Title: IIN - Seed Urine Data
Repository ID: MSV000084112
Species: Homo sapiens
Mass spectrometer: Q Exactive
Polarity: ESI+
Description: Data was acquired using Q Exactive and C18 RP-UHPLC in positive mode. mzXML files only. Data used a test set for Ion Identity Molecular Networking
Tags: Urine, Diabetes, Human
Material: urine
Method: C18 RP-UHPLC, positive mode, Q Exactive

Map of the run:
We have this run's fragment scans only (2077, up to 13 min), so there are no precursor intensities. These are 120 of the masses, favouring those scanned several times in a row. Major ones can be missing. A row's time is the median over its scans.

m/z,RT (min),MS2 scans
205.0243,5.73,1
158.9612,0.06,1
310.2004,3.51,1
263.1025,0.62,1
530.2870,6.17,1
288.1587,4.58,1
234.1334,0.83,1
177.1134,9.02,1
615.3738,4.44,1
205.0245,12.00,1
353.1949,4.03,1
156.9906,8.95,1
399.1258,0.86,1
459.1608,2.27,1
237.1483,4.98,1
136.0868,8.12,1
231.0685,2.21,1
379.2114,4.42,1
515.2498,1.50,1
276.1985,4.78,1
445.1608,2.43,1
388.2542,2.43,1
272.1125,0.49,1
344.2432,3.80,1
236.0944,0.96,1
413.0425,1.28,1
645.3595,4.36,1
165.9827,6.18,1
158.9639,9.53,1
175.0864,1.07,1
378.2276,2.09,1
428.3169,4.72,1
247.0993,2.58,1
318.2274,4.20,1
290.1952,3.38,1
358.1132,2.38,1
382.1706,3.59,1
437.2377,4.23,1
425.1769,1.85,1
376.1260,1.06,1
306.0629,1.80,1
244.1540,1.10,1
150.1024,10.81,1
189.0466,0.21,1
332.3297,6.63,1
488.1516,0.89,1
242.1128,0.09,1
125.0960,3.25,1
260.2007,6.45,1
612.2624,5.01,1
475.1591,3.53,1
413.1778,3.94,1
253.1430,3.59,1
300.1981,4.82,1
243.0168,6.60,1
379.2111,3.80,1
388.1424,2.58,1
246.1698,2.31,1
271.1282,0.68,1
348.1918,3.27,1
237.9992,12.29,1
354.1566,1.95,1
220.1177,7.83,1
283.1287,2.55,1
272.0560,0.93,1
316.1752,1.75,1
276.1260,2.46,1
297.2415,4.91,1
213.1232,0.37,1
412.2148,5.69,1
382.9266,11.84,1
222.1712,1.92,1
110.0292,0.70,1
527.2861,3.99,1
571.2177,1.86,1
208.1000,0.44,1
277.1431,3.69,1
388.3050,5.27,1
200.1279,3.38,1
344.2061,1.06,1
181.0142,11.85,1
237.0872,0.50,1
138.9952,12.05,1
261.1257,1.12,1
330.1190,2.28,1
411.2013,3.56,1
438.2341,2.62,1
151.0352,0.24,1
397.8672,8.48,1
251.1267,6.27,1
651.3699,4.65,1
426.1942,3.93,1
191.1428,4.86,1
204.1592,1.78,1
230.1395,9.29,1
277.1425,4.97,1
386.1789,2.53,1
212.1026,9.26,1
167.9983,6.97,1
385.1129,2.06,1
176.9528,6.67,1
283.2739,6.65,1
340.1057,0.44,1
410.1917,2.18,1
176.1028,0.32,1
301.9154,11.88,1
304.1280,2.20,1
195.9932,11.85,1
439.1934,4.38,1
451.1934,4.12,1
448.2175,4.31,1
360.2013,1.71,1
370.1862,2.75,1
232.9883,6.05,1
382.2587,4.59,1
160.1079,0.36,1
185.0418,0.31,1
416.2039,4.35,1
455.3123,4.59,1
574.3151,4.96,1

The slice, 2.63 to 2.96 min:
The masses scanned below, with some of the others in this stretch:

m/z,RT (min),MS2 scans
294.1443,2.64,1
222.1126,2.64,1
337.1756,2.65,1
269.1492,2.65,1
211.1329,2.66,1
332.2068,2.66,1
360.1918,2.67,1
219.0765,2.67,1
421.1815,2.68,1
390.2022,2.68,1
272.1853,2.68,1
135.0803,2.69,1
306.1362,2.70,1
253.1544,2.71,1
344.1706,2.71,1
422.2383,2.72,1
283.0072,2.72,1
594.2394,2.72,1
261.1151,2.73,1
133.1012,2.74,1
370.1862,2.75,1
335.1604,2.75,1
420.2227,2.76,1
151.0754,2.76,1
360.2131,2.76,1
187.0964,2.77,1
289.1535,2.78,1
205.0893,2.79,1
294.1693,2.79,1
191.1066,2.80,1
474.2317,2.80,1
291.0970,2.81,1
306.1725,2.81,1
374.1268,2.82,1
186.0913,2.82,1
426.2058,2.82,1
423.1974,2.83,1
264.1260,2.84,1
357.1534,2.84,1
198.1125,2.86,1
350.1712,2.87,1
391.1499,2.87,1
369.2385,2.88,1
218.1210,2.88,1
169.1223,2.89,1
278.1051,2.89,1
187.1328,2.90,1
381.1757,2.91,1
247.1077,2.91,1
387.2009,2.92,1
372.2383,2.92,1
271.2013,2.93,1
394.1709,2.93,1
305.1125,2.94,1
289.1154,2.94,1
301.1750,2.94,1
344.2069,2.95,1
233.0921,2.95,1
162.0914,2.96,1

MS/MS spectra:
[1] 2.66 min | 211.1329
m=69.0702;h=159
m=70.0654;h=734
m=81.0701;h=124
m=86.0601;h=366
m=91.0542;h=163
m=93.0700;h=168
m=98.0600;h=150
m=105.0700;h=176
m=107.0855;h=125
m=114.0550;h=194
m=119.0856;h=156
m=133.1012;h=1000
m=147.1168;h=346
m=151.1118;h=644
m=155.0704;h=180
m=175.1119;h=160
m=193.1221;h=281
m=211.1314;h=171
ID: Precursor loses H2O to 193.1221, C4H8 to 155.0704, C2H4O2 to 151.1118, CH2O2 + H2O to 147.1168. By mass alone: 155.0704 C8H11O3+, 151.1118 C10H15O+, 147.1168 C11H15+, 133.1012 C10H13+, 119.0856 C9H11+, 107.0855 C8H11+, 105.0700 C8H9+, 93.0700 C7H9+, 91.0542 C7H7+, 81.0701 C6H9+, 69.0702 C5H9+.

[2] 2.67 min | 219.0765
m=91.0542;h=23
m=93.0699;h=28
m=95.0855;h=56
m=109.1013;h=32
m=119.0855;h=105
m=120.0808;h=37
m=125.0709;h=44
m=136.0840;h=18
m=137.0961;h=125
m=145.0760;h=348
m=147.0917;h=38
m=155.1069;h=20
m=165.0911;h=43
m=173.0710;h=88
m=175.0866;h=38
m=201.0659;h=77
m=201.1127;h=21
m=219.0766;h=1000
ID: Ion C11H11N2O3+, likely [M+H]+ of C11H10N2O3; structure open. (p = 0.74).
Fragment ions: m/z 91.0542 C7H7+; m/z 93.0699 C7H9+; m/z 119.0855 C9H11+ (C2N2O3 lost); m/z 120.0808 C8H10N+ (C3HNO3 lost); m/z 145.0760 C9H9N2+ (C2H2O3 lost); m/z 147.0917 C9H11N2+ (C2O3 lost); m/z 173.0710 C10H9N2O+ (CH2O2 lost); m/z 175.0866 C10H11N2O+ (CO2 lost); m/z 201.0659 C11H9N2O2+ (H2O lost); m/z 219.0766 precursor

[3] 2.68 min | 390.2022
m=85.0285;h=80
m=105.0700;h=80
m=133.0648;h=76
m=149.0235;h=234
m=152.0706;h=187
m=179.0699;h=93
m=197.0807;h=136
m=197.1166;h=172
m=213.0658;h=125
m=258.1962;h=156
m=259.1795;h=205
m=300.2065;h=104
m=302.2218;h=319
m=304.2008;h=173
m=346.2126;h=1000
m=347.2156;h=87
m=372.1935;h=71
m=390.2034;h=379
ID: Ion C20H28N3O5+, likely [M+H]+ of C20H27N3O5; structure open. (p = 0.82).
Fragment ions: m/z 85.0285 C4H5O2+; m/z 105.0700 C8H9+; m/z 133.0648 C9H9O+; m/z 149.0235 C8H5O3+; m/z 152.0706 C8H10NO2+; m/z 179.0699 C10H11O3+; m/z 197.0807 C10H13O4+; m/z 197.1166 C11H17O3+; m/z 213.0658 C12H9N2O2+; m/z 258.1962 C16H24N3+; m/z 259.1795 C16H23N2O+; m/z 300.2065 C18H26N3O+ (C2H2O4 lost); m/z 302.2218 C18H28N3O+ (C2O4 lost); m/z 304.2008 C17H26N3O2+ (C3H2O3 lost); m/z 346.2126 C19H28N3O3+ (CO2 lost); m/z 372.1935 C20H26N3O4+ (H2O lost); m/z 390.2034 precursor

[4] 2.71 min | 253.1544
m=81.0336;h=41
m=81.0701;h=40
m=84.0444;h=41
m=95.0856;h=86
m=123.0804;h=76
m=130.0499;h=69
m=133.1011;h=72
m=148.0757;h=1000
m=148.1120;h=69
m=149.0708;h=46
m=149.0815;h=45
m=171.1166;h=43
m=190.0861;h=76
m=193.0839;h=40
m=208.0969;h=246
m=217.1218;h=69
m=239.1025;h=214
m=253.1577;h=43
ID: Tentative composition C13H21N2O3+. This spectrum alone may not be enough to confirm it. (p = 0.64).
Fragment ions: m/z 81.0336 C5H5O+; m/z 84.0444 C4H6NO+; m/z 95.0856 C7H11+; m/z 123.0804 C8H11O+; m/z 130.0499 C5H8NO3+; m/z 133.1011 C10H13+; m/z 148.0757 C9H10NO+; m/z 148.1120 C10H14N+; m/z 149.0708 C8H9N2O+; m/z 190.0861 C11H12NO2+; m/z 208.0969 C11H14NO3+ (C2H7N lost)
Structure candidates for C13H20N2O3 [M+H]+, most likely first: NCCCCNC(Cc1ccc(O)cc1)C(=O)O 0.15; N-(4-aminobutyl)-3-(3,4-dihydroxyphenyl)propanimidic acid, NCCCCNC(=O)CCc1ccc(O)c(O)c1 0.04; something else 0.81

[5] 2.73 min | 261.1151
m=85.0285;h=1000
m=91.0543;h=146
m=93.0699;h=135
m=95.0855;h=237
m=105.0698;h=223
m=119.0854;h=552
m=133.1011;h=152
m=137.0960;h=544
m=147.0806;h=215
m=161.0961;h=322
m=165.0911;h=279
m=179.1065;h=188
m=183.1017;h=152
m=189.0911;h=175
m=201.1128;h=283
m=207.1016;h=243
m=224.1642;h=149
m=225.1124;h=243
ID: Candidate ion formulas, none certain: C12H21O4S+ 0.78. Under C12H21O4S+: assigned product ions: 225.1124 C12H17O4+, 207.1016 C12H15O3+, 201.1128 C10H17O4+, 189.0911 C12H13O2+, 183.1017 C10H15O3+, 179.1065 C11H15O2+, 165.0911 C10H13O2+, 161.0961 C11H13O+, 147.0806 C10H11O+, 137.0960 C9H13O+, 133.1011 C10H13+, 119.0854 C9H11+, 105.0698 C8H9+, 95.0855 C7H11+, 93.0699 C7H9+, 91.0543 C7H7+, 85.0285 C4H5O2+.

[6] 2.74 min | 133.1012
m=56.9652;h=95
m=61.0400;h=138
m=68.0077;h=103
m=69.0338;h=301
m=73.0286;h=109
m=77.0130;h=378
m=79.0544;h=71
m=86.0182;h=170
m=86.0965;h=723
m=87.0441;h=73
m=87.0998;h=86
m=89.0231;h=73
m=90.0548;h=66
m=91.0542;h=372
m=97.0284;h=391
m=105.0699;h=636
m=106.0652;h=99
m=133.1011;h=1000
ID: Precursor loses C2H4 to 105.0699, C3H6 to 91.0542. By mass alone: 105.0699 C8H9+, 91.0542 C7H7+, 79.0544 C6H7+.

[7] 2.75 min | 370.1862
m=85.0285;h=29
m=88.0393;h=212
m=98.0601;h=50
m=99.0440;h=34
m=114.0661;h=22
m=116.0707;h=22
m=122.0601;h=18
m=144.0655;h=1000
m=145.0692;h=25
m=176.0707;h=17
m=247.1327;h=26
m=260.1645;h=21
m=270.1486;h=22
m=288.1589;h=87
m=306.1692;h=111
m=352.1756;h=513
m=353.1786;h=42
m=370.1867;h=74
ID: Ion C18H28NO7+, likely [M+H]+ of C18H27NO7; structure open. (p = 0.86).
Fragment ions: m/z 88.0393 C3H6NO2+; m/z 98.0601 C5H8NO+; m/z 144.0655 C6H10NO3+; m/z 288.1589 C17H22NO3+; m/z 306.1692 C17H24NO4+ (CH2O2 + H2O lost); m/z 352.1756 C18H26NO6+ (H2O lost); m/z 370.1867 precursor

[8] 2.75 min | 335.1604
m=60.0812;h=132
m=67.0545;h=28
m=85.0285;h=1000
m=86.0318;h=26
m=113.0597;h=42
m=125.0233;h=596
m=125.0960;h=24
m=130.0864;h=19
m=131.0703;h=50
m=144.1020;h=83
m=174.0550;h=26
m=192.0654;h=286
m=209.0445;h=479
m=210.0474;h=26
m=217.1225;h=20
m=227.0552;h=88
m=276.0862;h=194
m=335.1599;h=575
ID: Ion C17H23N2O5+, likely [M+H]+ of C17H22N2O5; structure open. (p = 0.75).
Fragment ions: m/z 60.0812 C3H10N+; m/z 85.0285 C4H5O2+; m/z 113.0597 C6H9O2+; m/z 125.0233 C6H5O3+; m/z 131.0703 C6H11O3+; m/z 144.1020 C7H14NO2+; m/z 192.0654 C10H10NO3+; m/z 209.0445 C10H9O5+; m/z 276.0862 C14H14NO5+ (C3H9N lost); m/z 335.1599 precursor

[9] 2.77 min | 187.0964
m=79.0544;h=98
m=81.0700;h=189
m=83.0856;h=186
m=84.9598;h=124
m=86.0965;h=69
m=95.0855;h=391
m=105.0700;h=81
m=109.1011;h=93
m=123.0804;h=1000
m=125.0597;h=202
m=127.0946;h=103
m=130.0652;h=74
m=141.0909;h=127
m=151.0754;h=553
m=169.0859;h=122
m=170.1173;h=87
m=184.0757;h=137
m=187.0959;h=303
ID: Ion C9H15O4+, likely [M+H]+ of C9H14O4; structure open. (p = 0.85).
Fragment ions: m/z 79.0544 C6H7+; m/z 81.0700 C6H9+; m/z 83.0856 C6H11+; m/z 95.0855 C7H11+ (C2H4O4 lost); m/z 105.0700 C8H9+; m/z 109.1011 C8H13+ (CH2O4 lost); m/z 123.0804 C8H11O+ (CH2O2 + H2O lost); m/z 125.0597 C7H9O2+ (C2H6O2 lost); m/z 141.0909 C8H13O2+ (CH2O2 lost); m/z 151.0754 C9H11O2+ (2 H2O lost); m/z 169.0859 C9H13O3+ (H2O lost); m/z 187.0959 precursor

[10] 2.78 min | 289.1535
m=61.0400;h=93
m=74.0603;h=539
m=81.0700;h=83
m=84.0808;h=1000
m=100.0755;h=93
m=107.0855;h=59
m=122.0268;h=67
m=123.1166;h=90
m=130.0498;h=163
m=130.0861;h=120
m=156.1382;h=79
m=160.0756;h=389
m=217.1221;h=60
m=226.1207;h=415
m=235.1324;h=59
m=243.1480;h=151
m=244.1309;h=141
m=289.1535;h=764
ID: Precursor loses CH2O2 to 243.1480. By mass alone: 156.1382 C9H18NO+, 130.0861 C6H12NO2+, 130.0498 C5H8NO3+, 123.1166 C9H15+, 107.0855 C8H11+, 84.0808 C5H10N+, 81.0700 C6H9+, 74.0603 C3H8NO+.

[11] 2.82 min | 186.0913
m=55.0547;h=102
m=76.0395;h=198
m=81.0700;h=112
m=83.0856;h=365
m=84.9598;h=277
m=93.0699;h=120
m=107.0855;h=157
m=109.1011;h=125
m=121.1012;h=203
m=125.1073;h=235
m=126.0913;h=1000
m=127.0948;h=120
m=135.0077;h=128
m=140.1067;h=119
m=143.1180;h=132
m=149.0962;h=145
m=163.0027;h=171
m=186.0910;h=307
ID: Composition C12H12NO+; not identified further.

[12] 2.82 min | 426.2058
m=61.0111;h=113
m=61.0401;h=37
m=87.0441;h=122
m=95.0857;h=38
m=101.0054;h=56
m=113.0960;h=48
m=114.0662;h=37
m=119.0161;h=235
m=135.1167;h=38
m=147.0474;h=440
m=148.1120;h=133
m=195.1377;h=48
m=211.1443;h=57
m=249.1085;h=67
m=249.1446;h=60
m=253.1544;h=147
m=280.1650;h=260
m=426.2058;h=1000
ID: By mass alone: 148.1120 C10H14N+, 135.1167 C10H15+, 114.0662 C4H8N3O+, 113.0960 C7H13O+, 95.0857 C7H11+, 87.0441 C4H7O2+. Candidate ion formulas, none certain: C20H32N3O5S+ 0.20.

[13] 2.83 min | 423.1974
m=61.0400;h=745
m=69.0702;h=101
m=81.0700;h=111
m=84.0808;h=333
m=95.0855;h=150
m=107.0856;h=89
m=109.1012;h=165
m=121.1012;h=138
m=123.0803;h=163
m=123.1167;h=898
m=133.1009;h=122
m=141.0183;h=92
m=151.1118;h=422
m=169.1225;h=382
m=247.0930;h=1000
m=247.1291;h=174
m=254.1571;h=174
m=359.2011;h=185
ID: By mass alone: 169.1225 C10H17O2+, 151.1118 C10H15O+, 133.1009 C10H13+, 123.1167 C9H15+, 121.1012 C9H13+, 109.1012 C8H13+, 107.0856 C8H11+, 95.0855 C7H11+, 84.0808 C5H10N+, 81.0700 C6H9+, 69.0702 C5H9+.

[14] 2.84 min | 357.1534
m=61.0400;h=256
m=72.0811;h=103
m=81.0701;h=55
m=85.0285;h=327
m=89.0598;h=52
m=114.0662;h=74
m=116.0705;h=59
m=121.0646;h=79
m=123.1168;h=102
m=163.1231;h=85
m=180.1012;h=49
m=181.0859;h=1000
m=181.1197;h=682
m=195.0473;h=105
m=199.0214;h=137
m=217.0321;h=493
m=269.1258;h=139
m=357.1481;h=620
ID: By mass alone: 163.1231 C10H15N2+, 123.1168 C9H15+, 116.0705 C5H10NO2+, 114.0662 C4H8N3O+, 89.0598 C4H9O2+, 85.0285 C4H5O2+, 81.0701 C6H9+, 72.0811 C4H10N+.

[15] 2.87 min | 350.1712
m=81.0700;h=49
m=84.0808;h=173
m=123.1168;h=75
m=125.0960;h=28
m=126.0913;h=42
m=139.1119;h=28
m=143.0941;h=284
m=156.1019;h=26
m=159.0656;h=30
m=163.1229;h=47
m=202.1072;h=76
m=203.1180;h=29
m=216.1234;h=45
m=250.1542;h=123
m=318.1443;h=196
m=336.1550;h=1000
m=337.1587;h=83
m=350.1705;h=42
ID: Precursor loses CH4O to 318.1443. By mass alone: 123.1168 C9H15+, 84.0808 C5H10N+. Candidate ion formulas, none certain: C17H24N3O5+ 0.30.

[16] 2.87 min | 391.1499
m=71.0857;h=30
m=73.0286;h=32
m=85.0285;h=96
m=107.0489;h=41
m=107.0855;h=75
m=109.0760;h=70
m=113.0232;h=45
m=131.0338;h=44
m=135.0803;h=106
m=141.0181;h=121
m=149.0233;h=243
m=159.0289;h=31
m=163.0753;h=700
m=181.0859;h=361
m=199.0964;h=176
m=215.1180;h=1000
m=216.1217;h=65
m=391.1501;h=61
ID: Precursor loses C6H8O6 to 215.1180. Candidate ion formulas, none certain: C19H23N2O7+ 0.63. If right, neutral C19H22N2O7, [M+H]+. Under C19H23N2O7+: peaks explained: 215.1180 C13H15N2O+, 199.0964 C10H15O4+, 181.0859 C10H13O3+, 163.0753 C10H11O2+, 149.0233 C8H5O3+, 141.0181 C6H5O4+, 135.0803 C9H11O+, 131.0338 C5H7O4+, 113.0232 C5H5O3+, 109.0760 C6H9N2+, 107.0855 C8H11+, 107.0489 C7H7O+, 85.0285 C4H5O2+.

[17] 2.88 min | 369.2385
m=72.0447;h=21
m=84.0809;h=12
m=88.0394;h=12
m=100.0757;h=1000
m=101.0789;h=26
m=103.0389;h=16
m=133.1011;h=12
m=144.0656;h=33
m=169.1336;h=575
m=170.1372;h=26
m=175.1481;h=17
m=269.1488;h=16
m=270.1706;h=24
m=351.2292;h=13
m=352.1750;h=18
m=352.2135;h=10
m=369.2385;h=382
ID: Tentative composition C19H33N2O5+. (p = 0.90).
Fragment ions: m/z 100.0757 C5H10NO+; m/z 169.1336 C9H17N2O+; m/z 369.2385 precursor

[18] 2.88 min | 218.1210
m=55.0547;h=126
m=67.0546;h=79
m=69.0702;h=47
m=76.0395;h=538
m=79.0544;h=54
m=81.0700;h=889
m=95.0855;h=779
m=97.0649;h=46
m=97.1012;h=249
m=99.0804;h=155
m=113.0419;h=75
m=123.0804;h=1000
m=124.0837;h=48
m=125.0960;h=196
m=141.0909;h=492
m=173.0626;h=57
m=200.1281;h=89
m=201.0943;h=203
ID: Tentative composition C10H20NO2S+. (p = 0.68).
Fragment ions: m/z 55.0547 C4H7+; m/z 67.0546 C5H7+; m/z 69.0702 C5H9+; m/z 76.0395 C2H6NO2+; m/z 79.0544 C6H7+; m/z 81.0700 C6H9+; m/z 95.0855 C7H11+; m/z 97.0649 C6H9O+; m/z 97.1012 C7H13+; m/z 99.0804 C6H11O+; m/z 113.0419 C6H9S+; m/z 123.0804 C8H11O+; m/z 125.0960 C8H13O+ (C2H7NOS lost); m/z 141.0909 C8H13O2+ (C2H7NS lost); m/z 173.0626 C8H13O2S+ (C2H7N lost); m/z 201.0943 C10H17O2S+ (NH3 lost)

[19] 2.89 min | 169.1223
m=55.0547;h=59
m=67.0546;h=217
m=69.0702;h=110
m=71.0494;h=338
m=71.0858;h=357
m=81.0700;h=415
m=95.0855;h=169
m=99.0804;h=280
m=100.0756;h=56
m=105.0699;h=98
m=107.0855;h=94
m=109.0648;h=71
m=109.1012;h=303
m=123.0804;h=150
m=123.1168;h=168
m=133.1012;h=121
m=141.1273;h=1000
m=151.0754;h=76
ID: Composition C10H17O2+; not identified further. (p = 1.00).
Fragment ions: m/z 55.0547 C4H7+; m/z 67.0546 C5H7+; m/z 69.0702 C5H9+; m/z 71.0494 C4H7O+ (C6H10O lost); m/z 71.0858 C5H11+ (C5H6O2 lost); m/z 81.0700 C6H9+ (C4H8O2 lost); m/z 95.0855 C7H11+ (C3H6O2 lost); m/z 99.0804 C6H11O+ (C4H6O lost); m/z 105.0699 C8H9+; m/z 107.0855 C8H11+ (C2H6O2 lost); m/z 109.0648 C7H9O+ (C3H8O lost); m/z 109.1012 C8H13+ (C2H4O2 lost); m/z 123.0804 C8H11O+ (C2H6O lost); m/z 123.1168 C9H15+ (CH2O2 lost); m/z 133.1012 C10H13+ (2 H2O lost); m/z 141.1273 C9H17O+ (CO lost)

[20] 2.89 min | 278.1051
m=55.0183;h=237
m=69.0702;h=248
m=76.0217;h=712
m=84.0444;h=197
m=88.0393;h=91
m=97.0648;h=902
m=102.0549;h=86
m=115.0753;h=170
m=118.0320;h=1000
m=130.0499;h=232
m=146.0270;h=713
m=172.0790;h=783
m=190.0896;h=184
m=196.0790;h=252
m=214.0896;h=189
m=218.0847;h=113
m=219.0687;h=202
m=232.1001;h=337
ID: Ion C11H20NO5S+, likely [M+H]+ of C11H19NO5S; structure open. (p = 1.00). Likely class: Carboxylic acids and derivatives.
Fragment ions: m/z 55.0183 C3H3O+; m/z 69.0702 C5H9+; m/z 76.0217 C2H6NS+; m/z 84.0444 C4H6NO+; m/z 88.0393 C3H6NO2+; m/z 97.0648 C6H9O+; m/z 102.0549 C4H8NO2+; m/z 115.0753 C6H11O2+; m/z 118.0320 C4H8NOS+; m/z 130.0499 C5H8NO3+; m/z 146.0270 C5H8NO2S+; m/z 172.0790 C8H14NOS+; m/z 190.0896 C8H16NO2S+ (C3H4O3 lost); m/z 196.0790 C10H14NOS+; m/z 214.0896 C10H16NO2S+ (CH2O2 + H2O lost); m/z 218.0847 C9H16NO3S+ (C2H4O2 lost); m/z 219.0687 C9H15O4S+ (C2H5NO lost); m/z 232.1001 C10H18NO3S+ (CH2O2 lost)
Structure candidates for C11H19NO5S [M+H]+, most likely first: 6-(2-acetamido-2-carboxyethyl)sulfanylhexanoic acid, CC(=O)NC(CSCCCCCC(=O)O)C(=O)O 0.12; CCCC(CC(=O)O)SCC(NC(C)=O)C(=O)O (in silico) 0.12; something else 0.76

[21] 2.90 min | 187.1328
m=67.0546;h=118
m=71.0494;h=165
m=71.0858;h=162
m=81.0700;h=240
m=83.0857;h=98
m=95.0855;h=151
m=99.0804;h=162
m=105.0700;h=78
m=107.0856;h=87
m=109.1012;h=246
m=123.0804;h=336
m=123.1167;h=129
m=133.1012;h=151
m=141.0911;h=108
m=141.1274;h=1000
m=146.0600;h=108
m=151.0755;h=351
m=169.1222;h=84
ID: Ion C10H19O3+, likely [M+H]+ of C10H18O3; structure open. (p = 0.96).
Fragment ions: m/z 67.0546 C5H7+; m/z 71.0494 C4H7O+; m/z 71.0858 C5H11+; m/z 81.0700 C6H9+; m/z 83.0857 C6H11+; m/z 95.0855 C7H11+ (C3H8O3 lost); m/z 99.0804 C6H11O+ (C4H8O2 lost); m/z 105.0700 C8H9+; m/z 107.0856 C8H11+; m/z 109.1012 C8H13+ (C2H6O3 lost); m/z 123.0804 C8H11O+; m/z 123.1167 C9H15+ (CH2O2 + H2O lost); m/z 133.1012 C10H13+ (3 H2O lost); m/z 141.0911 C8H13O2+ (C2H6O lost); m/z 141.1274 C9H17O+ (CH2O2 lost); m/z 169.1222 C10H17O2+ (H2O lost)
Structure candidates for C10H18O3 [M+H]+, most likely first: 5-Oxodecanoic acid, CCCCCC(=O)CCCC(=O)O 0.11; something else 0.89

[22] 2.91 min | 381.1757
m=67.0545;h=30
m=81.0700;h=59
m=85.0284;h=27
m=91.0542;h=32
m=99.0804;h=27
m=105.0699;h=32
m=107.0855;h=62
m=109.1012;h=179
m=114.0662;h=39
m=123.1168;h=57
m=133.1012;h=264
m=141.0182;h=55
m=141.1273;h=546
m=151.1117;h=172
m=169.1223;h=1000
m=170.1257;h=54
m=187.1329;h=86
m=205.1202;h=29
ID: Ion C16H29O10+, likely [M+H]+ of C16H28O10; structure open. (p = 0.98).
Fragment ions: m/z 81.0700 C6H9+; m/z 107.0855 C8H11+; m/z 109.1012 C8H13+; m/z 123.1168 C9H15+; m/z 133.1012 C10H13+; m/z 141.0182 C6H5O4+; m/z 141.1273 C9H17O+; m/z 151.1117 C10H15O+; m/z 169.1223 C10H17O2+; m/z 187.1329 C10H19O3+

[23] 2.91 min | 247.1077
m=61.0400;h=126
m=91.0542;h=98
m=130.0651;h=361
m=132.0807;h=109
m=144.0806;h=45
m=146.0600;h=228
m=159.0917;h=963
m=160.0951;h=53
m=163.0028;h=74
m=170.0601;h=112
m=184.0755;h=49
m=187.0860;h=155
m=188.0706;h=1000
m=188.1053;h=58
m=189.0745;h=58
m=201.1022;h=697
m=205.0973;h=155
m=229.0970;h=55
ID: C13H14N2O3, seen as [M+H]+. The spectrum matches N-Acetyltryptophan, CC(O)=NC(Cc1c[nH]c2ccccc12)C(=O)O (MSI level 2). Belongs to Carboxylic acids and derivatives.
Fragment ions: m/z 130.0651 C9H8N+ indolylmethyl (quinolinium); m/z 132.0807 C9H10N+ from *Cc1c[nH]c2ccccc12; m/z 144.0806 C10H10N+; m/z 146.0600 C9H8NO+; m/z 159.0917 C10H11N2+ tryptophan immonium; m/z 170.0601 C11H8NO+ (C2H7NO2 lost); m/z 184.0755 C12H10NO+ (CH5NO2 lost); m/z 187.0860 C11H11N2O+ (C2H4O2 lost); m/z 188.0706 C11H10NO2+ from *C(Cc1c[nH]c2ccccc12)C(=O)O; m/z 201.1022 C12H13N2O+ (CH2O2 lost); m/z 205.0973 C11H13N2O2+ (C2H2O lost); m/z 229.0970 C13H13N2O2+ (H2O lost)

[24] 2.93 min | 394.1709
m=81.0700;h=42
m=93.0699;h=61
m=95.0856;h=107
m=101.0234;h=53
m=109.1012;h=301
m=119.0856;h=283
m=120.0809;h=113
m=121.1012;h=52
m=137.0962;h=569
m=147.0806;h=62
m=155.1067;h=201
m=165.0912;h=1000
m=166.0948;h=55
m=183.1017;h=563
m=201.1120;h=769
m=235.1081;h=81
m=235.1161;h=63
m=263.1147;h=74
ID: Ion C16H28NO10+, likely [M+NH4]+ of C16H24O10; structure open. (p = 0.97).
Fragment ions: m/z 81.0700 C6H9+; m/z 93.0699 C7H9+; m/z 95.0856 C7H11+; m/z 101.0234 C4H5O3+; m/z 109.1012 C8H13+; m/z 119.0856 C9H11+; m/z 121.1012 C9H13+; m/z 137.0962 C9H13O+; m/z 147.0806 C10H11O+; m/z 155.1067 C9H15O2+; m/z 165.0912 C10H13O2+; m/z 183.1017 C10H15O3+; m/z 201.1120 C10H17O4+

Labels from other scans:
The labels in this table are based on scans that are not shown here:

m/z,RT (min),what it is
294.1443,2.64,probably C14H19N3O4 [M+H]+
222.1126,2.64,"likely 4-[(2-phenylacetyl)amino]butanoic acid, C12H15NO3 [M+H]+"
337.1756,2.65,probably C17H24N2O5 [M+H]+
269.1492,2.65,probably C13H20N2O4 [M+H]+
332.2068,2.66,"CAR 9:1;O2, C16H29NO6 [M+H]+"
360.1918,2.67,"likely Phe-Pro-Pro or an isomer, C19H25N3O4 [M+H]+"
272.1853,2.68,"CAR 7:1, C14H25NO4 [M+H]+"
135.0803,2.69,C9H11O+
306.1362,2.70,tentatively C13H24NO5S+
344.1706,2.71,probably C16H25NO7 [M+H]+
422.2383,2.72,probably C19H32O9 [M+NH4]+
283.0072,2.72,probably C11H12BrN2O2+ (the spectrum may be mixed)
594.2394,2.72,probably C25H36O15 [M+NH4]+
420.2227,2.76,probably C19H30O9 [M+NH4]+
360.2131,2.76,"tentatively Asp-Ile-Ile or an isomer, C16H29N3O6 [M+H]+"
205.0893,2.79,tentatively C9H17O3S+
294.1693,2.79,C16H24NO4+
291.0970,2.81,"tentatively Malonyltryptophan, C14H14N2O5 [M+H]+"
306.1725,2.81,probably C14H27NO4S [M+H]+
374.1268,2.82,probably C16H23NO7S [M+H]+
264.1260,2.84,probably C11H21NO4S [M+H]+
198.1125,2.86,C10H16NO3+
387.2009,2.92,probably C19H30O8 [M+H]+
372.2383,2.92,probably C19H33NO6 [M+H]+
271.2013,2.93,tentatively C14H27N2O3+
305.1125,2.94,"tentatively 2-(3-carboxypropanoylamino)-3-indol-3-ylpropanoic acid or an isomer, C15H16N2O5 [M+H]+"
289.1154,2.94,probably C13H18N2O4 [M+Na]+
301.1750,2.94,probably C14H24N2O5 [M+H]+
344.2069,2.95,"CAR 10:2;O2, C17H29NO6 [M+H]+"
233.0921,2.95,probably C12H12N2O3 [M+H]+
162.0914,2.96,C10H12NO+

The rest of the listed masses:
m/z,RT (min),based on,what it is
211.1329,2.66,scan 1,unknown
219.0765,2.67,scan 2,probably C11H10N2O3 [M+H]+
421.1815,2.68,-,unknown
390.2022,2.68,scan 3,probably C20H27N3O5 [M+H]+
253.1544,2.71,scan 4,tentatively C13H21N2O3+
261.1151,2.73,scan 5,unknown
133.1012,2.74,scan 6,unknown
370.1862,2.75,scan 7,probably C18H27NO7 [M+H]+
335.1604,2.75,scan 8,probably C17H22N2O5 [M+H]+
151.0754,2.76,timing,probably [M+H-2H2O]+ of the molecule that gives 187.0964 (C9H14O4)
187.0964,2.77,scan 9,probably C9H14O4 [M+H]+
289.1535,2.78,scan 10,unknown
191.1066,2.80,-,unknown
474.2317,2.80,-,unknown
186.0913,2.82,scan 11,probably C12H12NO+
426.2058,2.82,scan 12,unknown
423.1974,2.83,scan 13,unknown
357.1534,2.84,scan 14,unknown
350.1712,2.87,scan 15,unknown
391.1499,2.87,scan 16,unknown
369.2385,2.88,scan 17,tentatively C19H33N2O5+
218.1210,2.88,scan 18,tentatively C10H20NO2S+
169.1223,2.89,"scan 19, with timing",probably [M+H-H2O]+ of the molecule that gives 187.1328 (C10H18O3)
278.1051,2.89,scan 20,probably C11H19NO5S [M+H]+
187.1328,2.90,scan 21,probably C10H18O3 [M+H]+
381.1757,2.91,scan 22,probably C16H28O10 [M+H]+
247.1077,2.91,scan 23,"putatively N-Acetyltryptophan, C13H14N2O3 [M+H]+"
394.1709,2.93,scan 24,probably C16H24O10 [M+NH4]+

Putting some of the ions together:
- At 2.77 min, 2 masses probably come from one molecule, C9H14O4: 187.0964 [M+H]+ and 151.0754 [M+H-2H2O]+.
- At 2.90 min, 2 masses probably come from one molecule, C10H18O3: 187.1328 [M+H]+ and 169.1223 [M+H-H2O]+.